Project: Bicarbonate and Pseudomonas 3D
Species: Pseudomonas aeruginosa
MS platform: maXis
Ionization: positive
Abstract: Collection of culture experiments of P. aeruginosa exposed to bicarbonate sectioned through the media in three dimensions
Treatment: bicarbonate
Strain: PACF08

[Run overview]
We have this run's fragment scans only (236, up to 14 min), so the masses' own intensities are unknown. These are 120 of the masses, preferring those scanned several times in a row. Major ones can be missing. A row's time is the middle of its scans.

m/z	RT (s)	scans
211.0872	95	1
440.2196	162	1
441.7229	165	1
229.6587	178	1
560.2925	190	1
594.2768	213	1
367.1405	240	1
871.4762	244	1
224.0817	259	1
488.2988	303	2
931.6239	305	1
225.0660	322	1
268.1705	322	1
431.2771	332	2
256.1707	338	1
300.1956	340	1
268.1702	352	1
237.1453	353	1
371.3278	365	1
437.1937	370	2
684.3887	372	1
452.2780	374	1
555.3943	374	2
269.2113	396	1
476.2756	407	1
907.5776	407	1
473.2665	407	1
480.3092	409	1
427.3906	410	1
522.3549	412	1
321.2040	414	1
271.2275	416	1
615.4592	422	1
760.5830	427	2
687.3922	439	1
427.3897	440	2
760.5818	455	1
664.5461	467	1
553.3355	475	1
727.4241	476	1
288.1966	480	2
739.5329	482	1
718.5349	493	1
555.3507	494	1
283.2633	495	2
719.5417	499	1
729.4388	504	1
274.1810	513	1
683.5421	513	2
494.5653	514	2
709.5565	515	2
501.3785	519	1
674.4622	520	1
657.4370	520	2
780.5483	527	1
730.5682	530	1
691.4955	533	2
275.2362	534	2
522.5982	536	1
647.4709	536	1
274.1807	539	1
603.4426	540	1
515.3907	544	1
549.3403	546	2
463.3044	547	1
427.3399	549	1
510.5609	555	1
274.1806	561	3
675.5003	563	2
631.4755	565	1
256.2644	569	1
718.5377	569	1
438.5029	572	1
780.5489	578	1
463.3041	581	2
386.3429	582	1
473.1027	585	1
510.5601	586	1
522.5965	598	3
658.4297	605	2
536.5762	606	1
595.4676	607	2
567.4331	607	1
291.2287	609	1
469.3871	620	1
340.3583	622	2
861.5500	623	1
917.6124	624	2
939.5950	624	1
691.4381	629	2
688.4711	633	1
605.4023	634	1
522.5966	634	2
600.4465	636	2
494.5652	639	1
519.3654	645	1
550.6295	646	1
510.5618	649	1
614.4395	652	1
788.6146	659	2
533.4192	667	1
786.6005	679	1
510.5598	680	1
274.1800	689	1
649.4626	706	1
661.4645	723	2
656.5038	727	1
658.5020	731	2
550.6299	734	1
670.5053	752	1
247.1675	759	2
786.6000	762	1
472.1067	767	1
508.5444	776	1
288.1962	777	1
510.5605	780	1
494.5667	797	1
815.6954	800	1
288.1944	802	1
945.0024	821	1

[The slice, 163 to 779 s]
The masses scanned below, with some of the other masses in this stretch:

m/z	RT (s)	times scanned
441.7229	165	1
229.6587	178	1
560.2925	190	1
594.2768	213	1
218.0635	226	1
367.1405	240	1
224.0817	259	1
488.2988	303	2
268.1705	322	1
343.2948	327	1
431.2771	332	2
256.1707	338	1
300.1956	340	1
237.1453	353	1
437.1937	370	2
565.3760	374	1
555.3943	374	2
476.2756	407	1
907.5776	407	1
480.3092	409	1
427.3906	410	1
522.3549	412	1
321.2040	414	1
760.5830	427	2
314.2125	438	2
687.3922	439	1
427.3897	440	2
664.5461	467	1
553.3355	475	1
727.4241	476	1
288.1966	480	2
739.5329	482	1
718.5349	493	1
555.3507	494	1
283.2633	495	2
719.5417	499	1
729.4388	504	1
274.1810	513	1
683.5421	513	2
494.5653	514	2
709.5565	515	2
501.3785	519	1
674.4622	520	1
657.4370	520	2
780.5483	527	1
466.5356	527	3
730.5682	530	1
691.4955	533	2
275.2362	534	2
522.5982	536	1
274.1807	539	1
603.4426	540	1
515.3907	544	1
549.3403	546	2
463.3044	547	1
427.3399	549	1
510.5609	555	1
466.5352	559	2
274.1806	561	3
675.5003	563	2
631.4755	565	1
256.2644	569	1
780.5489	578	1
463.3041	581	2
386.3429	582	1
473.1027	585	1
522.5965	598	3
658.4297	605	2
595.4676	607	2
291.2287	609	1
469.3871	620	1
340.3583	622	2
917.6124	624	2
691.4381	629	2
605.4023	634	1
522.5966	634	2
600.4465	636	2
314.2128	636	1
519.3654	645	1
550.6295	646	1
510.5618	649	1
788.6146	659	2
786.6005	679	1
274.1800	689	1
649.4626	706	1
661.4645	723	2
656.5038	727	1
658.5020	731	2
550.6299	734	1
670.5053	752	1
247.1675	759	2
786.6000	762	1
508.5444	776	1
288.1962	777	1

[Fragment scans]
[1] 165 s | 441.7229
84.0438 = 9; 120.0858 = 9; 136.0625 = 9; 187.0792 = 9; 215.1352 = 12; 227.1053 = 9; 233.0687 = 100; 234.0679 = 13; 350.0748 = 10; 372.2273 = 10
Unknown.

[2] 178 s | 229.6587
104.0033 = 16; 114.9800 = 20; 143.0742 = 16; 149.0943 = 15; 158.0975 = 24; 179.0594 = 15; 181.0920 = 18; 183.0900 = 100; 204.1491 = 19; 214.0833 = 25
Unknown.

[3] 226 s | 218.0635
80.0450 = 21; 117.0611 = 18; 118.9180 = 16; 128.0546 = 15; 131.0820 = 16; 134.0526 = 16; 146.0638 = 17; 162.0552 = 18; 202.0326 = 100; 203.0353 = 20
Likely formula C12H11NOS ([M+H]+, ion C12H12NOS+). Some main peaks are unassigned, so the spectrum may be mixed.

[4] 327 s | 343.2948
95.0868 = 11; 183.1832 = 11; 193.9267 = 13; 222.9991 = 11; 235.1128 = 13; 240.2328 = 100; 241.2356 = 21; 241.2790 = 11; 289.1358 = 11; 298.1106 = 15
Tentative composition C19H39N2O3+.

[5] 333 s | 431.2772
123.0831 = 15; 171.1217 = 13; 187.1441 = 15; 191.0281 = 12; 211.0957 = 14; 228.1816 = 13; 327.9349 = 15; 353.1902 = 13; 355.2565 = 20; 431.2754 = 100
Composition C24H40NaO5+; not identified further. This ion alone may not settle the call. Some main peaks are unassigned, so the spectrum may be mixed.

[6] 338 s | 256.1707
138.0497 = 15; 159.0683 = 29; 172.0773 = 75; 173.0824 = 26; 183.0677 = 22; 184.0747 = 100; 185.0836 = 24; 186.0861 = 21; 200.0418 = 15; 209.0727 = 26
Not annotated.

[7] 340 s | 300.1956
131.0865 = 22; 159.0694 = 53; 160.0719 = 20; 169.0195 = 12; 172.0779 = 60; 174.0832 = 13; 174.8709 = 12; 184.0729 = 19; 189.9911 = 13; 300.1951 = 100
By mass alone: 131.0865 C10H11+.

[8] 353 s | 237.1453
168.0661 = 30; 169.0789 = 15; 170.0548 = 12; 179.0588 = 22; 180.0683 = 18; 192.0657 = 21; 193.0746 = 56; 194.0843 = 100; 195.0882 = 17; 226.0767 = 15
No confident match or formula.

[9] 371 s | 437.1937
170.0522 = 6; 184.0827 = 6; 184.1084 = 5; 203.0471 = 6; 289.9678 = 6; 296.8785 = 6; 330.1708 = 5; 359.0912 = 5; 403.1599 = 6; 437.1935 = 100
Tentative composition C24H30NaO6+. A better scan would help confirm this.

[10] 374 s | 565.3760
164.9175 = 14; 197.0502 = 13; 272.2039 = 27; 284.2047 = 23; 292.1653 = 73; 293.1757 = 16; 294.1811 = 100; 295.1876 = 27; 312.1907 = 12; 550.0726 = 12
Tentative composition C36H50N2NaO2+. This ion alone may not settle the call. Estimated probability 0.81.

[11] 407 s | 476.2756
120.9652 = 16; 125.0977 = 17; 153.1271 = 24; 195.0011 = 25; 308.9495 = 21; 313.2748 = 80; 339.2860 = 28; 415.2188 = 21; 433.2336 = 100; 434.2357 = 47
Likely the lipid LPE 16:0 (C21H44NO7P, [M+Na]+). Estimated probability 0.74.

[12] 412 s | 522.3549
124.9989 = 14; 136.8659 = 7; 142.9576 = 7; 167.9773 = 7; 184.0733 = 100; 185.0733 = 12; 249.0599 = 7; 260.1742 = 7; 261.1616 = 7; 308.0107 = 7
Composition C26H53NO7P+; not identified further. Estimated probability 0.97.

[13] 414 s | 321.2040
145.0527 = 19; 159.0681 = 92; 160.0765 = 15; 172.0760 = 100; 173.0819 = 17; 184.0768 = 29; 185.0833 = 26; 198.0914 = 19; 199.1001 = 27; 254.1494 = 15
Unassigned.

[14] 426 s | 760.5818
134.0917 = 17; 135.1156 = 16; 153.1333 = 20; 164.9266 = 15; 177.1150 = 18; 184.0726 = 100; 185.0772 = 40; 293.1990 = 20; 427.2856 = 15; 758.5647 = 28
Tentative composition C42H83NO8P+.

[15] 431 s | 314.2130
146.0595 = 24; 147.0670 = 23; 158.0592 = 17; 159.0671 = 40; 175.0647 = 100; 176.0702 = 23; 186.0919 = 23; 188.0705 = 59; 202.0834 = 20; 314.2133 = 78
Tentative composition C20H28NO2+.

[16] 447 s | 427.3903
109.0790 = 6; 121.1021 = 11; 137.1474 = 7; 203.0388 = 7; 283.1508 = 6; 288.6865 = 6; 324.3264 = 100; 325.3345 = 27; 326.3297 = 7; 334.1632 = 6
Tentative composition C25H51N2O3+. Estimated probability 0.57.
Possible structures for C25H50N2O3 [M+H]+ (probability):
- carboxymethyl-dimethyl-[3-(octadecanoylamino)propyl]azanium, CCCCCCCCCCCCCCCCCC(=O)NCCC[N+](C)(C)CC(=O)[O-] 0.34
- CC(C)CCCCCCCCCCCCCCC(=O)NCCC[N+](C)(C)CC(=O)[O-] 0.03
- other 0.63

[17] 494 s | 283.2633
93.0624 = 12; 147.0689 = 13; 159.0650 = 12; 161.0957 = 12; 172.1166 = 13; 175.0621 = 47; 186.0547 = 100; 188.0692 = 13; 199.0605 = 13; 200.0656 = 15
Tentative composition C18H35O2+. Some main peaks are unassigned, so the spectrum may be mixed.

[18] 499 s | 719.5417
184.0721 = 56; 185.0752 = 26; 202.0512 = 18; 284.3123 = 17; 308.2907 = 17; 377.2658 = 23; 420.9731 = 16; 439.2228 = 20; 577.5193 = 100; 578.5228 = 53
Precursor loses C2H8NO4P to 578.5228.

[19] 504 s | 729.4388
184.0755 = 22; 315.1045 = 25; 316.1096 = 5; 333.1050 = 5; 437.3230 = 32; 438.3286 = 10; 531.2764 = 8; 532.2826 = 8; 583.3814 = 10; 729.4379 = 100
Level 4: C44H53FN8O | [M+H]+.

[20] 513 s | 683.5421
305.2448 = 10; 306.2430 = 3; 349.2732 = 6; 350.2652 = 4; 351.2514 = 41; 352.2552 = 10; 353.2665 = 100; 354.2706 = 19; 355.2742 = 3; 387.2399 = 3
Composition C38H76NaO8+; not identified further. A better scan would help confirm this. Estimated probability 0.93.

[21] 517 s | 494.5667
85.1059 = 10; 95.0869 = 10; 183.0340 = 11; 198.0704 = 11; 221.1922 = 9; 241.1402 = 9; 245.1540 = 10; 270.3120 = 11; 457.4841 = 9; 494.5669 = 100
Tentative composition C34H72N+. A better scan would help confirm this.

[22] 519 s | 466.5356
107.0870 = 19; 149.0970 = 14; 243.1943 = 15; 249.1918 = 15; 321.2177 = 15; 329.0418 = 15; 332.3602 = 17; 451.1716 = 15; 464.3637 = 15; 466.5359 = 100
Tentative composition C32H68N+. Some main peaks are unassigned, so the spectrum may be mixed.

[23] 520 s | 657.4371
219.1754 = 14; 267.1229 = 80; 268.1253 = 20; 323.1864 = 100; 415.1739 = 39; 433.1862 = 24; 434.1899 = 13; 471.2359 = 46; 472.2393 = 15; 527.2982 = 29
Tentatively CC(C)(C)c1cc(CCC(=O)OCC(CO)(CO)COC(=O)CCc2cc(C(C)(C)C)c(O)c(C(C)(C)C)c2)cc(C(C)(C)C)c1O (C39H60O8, [M+H]+). Estimated probability 0.61.
Possible structures for C39H60O8 [M+H]+ (probability):
- CC(C)(C)c1cc(CCC(=O)OCC(CO)(CO)COC(=O)CCc2cc(C(C)(C)C)c(O)c(C(C)(C)C)c2)cc(C(C)(C)C)c1O 0.61
- CC(C)(C)c1cc(CCC(=O)OCC(C)(COC(=O)CCc2cc(C(C)(C)C)c(O)c(C(C)(C)C)c2)C(O)O)cc(C(C)(C)C)c1O 0.07
- other 0.32

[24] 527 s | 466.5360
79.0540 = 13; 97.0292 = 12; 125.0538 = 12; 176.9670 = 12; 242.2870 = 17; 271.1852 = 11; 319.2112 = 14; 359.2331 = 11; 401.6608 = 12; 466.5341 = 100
Tentative composition C32H68N+. A better scan would help confirm this. Some main peaks are unassigned, so the spectrum may be mixed.

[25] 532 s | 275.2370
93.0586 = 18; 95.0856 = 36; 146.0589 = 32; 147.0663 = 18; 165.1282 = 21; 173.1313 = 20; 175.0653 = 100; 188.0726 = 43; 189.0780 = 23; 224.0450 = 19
Tentative composition C19H31O+. Some main peaks are unassigned, so the spectrum may be mixed.

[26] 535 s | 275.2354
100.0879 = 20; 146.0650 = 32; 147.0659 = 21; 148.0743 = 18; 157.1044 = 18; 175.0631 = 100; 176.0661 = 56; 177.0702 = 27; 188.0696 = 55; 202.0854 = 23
Tentative composition C19H31O+. A better scan would help confirm this. Some main peaks are unassigned, so the spectrum may be mixed.

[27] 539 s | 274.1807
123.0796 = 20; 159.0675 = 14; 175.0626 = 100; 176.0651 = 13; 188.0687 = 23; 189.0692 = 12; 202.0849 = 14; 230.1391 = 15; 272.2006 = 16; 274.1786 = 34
Likely formula C17H23NO2 ([M+H]+, ion C17H24NO2+). Estimated probability 0.84.
Possible structures for C17H23NO2 [M+H]+ (probability):
- 3-hydroxy-2-octyl-1H-quinolin-4-one, CCCCCCCCc1nc2ccccc2c(O)c1O (in silico) 0.08
- 1-hydroxy-2-octylquinolin-4-one, CCCCCCCCc1cc(=O)c2ccccc2n1O 0.07
- other 0.85

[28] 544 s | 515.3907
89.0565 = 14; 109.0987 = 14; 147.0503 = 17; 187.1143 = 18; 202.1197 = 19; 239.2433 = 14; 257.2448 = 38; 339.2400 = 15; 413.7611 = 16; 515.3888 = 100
No confident match or formula.

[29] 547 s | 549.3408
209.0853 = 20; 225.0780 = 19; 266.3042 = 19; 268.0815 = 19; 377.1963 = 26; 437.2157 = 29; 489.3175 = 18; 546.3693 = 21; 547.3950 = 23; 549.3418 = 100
Precursor loses C2H4O2 to 489.3175. Tentative composition C29H50NaO8+. A better scan would help confirm this.

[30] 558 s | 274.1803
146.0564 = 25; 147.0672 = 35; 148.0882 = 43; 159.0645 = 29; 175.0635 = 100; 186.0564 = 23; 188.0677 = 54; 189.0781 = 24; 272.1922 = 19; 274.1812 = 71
Likely formula C17H23NO2 ([M+H]+, ion C17H24NO2+). Some main peaks are unassigned, so the spectrum may be mixed.

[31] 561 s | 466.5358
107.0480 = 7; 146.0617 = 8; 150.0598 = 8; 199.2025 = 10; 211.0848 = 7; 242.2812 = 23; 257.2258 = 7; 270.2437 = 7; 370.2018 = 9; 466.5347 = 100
Tentative composition C32H68N+.

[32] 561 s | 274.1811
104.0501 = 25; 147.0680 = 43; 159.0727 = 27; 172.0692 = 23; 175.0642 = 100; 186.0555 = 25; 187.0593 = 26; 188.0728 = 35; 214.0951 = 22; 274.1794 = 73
Likely formula C17H23NO2 ([M+H]+, ion C17H24NO2+). Some main peaks are unassigned, so the spectrum may be mixed.

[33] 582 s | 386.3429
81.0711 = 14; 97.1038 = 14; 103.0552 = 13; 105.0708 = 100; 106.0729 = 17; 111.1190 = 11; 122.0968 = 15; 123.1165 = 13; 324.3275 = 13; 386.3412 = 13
Likely formula C26H43NO ([M+H]+, ion C26H44NO+).

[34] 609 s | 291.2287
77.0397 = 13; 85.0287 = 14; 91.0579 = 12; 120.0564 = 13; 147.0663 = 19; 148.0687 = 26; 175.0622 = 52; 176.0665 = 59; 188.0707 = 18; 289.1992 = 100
By mass alone: 85.0287 C4H5O2+, 77.0397 C6H5+.

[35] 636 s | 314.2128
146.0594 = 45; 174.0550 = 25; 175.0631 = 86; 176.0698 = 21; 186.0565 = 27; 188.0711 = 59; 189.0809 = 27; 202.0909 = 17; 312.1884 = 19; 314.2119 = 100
Tentative composition C20H28NO2+.

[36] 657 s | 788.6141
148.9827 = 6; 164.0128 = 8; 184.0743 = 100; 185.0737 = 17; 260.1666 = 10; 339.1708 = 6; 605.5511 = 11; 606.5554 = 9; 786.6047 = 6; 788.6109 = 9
Likely formula C44H86NO8P ([M+H]+, ion C44H87NO8P+). Estimated probability 0.95.

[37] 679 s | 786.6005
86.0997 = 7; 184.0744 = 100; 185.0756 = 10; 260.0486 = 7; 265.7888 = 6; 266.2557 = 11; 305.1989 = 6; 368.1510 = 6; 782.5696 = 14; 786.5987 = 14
Composition C44H85NO8P+; not identified further. Estimated probability 1.00. Likely class: Glycerophospholipids.

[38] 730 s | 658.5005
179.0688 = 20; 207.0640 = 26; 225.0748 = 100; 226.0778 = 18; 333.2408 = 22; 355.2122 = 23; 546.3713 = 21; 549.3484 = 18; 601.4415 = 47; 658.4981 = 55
No confident match or formula.

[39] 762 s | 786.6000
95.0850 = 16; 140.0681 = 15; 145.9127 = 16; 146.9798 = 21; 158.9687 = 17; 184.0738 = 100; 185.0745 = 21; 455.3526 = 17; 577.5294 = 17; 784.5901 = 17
Tentative composition C44H85NO8P+.

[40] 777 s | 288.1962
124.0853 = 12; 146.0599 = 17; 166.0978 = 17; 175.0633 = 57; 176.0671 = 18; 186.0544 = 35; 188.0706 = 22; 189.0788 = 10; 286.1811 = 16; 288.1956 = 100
Composition C18H26NO2+; not identified further. Estimated probability 0.98.

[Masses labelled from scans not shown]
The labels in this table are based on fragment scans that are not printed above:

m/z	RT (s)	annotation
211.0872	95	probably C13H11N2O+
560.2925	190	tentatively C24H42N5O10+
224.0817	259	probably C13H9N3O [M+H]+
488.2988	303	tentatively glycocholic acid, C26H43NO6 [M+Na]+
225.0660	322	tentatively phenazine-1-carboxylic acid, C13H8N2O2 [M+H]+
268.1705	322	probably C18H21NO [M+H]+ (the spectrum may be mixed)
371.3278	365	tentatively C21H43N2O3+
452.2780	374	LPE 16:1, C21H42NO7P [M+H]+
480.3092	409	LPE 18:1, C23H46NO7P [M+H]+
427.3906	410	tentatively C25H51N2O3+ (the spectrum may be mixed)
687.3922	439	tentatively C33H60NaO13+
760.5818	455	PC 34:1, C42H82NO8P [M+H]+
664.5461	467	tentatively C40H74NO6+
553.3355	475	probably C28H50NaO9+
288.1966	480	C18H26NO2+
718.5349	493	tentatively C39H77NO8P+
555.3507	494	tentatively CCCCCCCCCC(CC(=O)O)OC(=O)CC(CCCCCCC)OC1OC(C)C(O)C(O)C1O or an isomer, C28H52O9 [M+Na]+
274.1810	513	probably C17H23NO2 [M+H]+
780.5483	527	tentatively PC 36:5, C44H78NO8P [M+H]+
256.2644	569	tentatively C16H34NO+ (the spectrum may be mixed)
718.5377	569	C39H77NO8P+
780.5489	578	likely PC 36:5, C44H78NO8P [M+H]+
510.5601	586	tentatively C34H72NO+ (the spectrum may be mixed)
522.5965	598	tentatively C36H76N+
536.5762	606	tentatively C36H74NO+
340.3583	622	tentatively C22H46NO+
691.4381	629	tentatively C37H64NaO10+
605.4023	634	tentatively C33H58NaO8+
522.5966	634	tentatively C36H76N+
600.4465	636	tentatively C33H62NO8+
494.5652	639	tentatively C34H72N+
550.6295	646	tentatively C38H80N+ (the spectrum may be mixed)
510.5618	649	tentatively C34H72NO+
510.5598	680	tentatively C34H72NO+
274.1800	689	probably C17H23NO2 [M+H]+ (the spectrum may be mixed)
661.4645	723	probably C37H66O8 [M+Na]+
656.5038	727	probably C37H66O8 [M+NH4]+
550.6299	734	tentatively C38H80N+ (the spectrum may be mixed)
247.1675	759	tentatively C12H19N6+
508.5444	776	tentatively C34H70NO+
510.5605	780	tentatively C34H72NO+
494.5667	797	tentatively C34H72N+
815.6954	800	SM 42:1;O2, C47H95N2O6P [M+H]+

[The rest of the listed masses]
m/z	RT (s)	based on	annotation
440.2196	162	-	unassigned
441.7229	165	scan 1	unassigned
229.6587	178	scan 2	unassigned
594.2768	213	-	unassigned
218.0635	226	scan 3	probably C12H11NOS [M+H]+ (the spectrum may be mixed)
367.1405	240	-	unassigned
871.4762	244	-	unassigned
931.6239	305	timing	probably [2M+H]+ of the molecule that gives 488.2988 (tentatively glycocholic acid)
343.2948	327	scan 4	tentatively C19H39N2O3+
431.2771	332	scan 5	probably C24H40NaO5+ (the spectrum may be mixed)
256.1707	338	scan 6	unassigned
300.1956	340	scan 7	unassigned
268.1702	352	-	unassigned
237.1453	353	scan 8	unassigned
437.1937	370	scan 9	tentatively C24H30NaO6+
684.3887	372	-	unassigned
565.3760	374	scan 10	tentatively C36H50N2NaO2+
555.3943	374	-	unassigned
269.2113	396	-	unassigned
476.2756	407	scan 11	likely LPE 16:0, C21H44NO7P [M+Na]+
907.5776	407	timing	probably [2M+H]+ of the molecule that gives 476.2756 (likely LPE 16:0)
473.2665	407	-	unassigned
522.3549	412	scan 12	C26H53NO7P+
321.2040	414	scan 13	unassigned
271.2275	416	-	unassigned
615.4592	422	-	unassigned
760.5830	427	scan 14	tentatively C42H83NO8P+
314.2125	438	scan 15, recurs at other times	tentatively C20H28NO2+ (perhaps background, or a peak's tail)
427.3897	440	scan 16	tentatively C25H51N2O3+
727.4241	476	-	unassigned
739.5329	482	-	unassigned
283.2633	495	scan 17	tentatively C18H35O2+ (the spectrum may be mixed)
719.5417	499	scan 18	unassigned
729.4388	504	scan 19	probably C44H53FN8O [M+H]+
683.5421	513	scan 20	probably C38H76NaO8+
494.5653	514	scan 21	tentatively C34H72N+
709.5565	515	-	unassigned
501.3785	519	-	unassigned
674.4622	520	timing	probably [M+NH4]+ of the molecule that gives 657.4370 (C39H60O8), usually a lab contaminant
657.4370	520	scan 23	tentatively CC(C)(C)c1cc(CCC(=O)OCC(CO)(CO)COC(=O)CCc2cc(C(C)(C)C)c(O)c(C(C)(C)C)c2)cc(C(C)(C)C)c1O, C39H60O8 [M+H]+, usually a lab contaminant
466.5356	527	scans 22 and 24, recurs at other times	tentatively C32H68N+ (the spectrum may be mixed) (perhaps background, or a peak's tail)
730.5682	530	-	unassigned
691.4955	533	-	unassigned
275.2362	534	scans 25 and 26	tentatively C19H31O+ (the spectrum may be mixed)
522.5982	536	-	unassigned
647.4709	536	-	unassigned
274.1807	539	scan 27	probably C17H23NO2 [M+H]+
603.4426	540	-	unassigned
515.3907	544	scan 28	unassigned
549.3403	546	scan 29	tentatively C29H50NaO8+
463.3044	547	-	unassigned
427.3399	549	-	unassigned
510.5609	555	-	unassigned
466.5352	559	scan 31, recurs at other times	tentatively C32H68N+ (perhaps background, or a peak's tail)
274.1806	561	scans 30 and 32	probably C17H23NO2 [M+H]+ (the spectrum may be mixed)
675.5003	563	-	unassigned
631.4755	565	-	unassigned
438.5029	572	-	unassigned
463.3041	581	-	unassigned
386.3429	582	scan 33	probably C26H43NO [M+H]+
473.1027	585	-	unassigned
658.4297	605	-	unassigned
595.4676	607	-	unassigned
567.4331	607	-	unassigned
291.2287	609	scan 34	unassigned
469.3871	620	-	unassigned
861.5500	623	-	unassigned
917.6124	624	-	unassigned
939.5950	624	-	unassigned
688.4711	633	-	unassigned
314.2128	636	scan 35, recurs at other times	tentatively C20H28NO2+ (perhaps background, or a peak's tail)
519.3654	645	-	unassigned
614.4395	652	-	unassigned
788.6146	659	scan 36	probably C44H86NO8P [M+H]+
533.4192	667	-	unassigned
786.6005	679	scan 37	C44H85NO8P+
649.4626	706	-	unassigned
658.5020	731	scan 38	unassigned
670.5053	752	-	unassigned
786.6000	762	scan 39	tentatively C44H85NO8P+
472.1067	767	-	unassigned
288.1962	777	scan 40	C18H26NO2+
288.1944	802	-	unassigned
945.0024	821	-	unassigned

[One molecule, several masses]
- At 303 s, 2 masses probably come from one molecule, tentatively glycocholic acid (C26H43NO6): 488.2988 [M+Na]+ and 931.6239 [2M+H]+.
- At 407 s, 2 masses probably come from one molecule, likely LPE 16:0 (C21H44NO7P): 476.2756 [M+Na]+ and 907.5776 [2M+H]+.
- At 520 s, 2 masses probably come from one molecule, tentatively CC(C)(C)c1cc(CCC(=O)OCC(CO)(CO)COC(=O)CCc2cc(C(C)(C)C)c(O)c(C(C)(C)C)c2)cc(C(C)(C)C)c1O (C39H60O8), usually a lab contaminant: 657.4370 [M+H]+ and 674.4622 [M+NH4]+.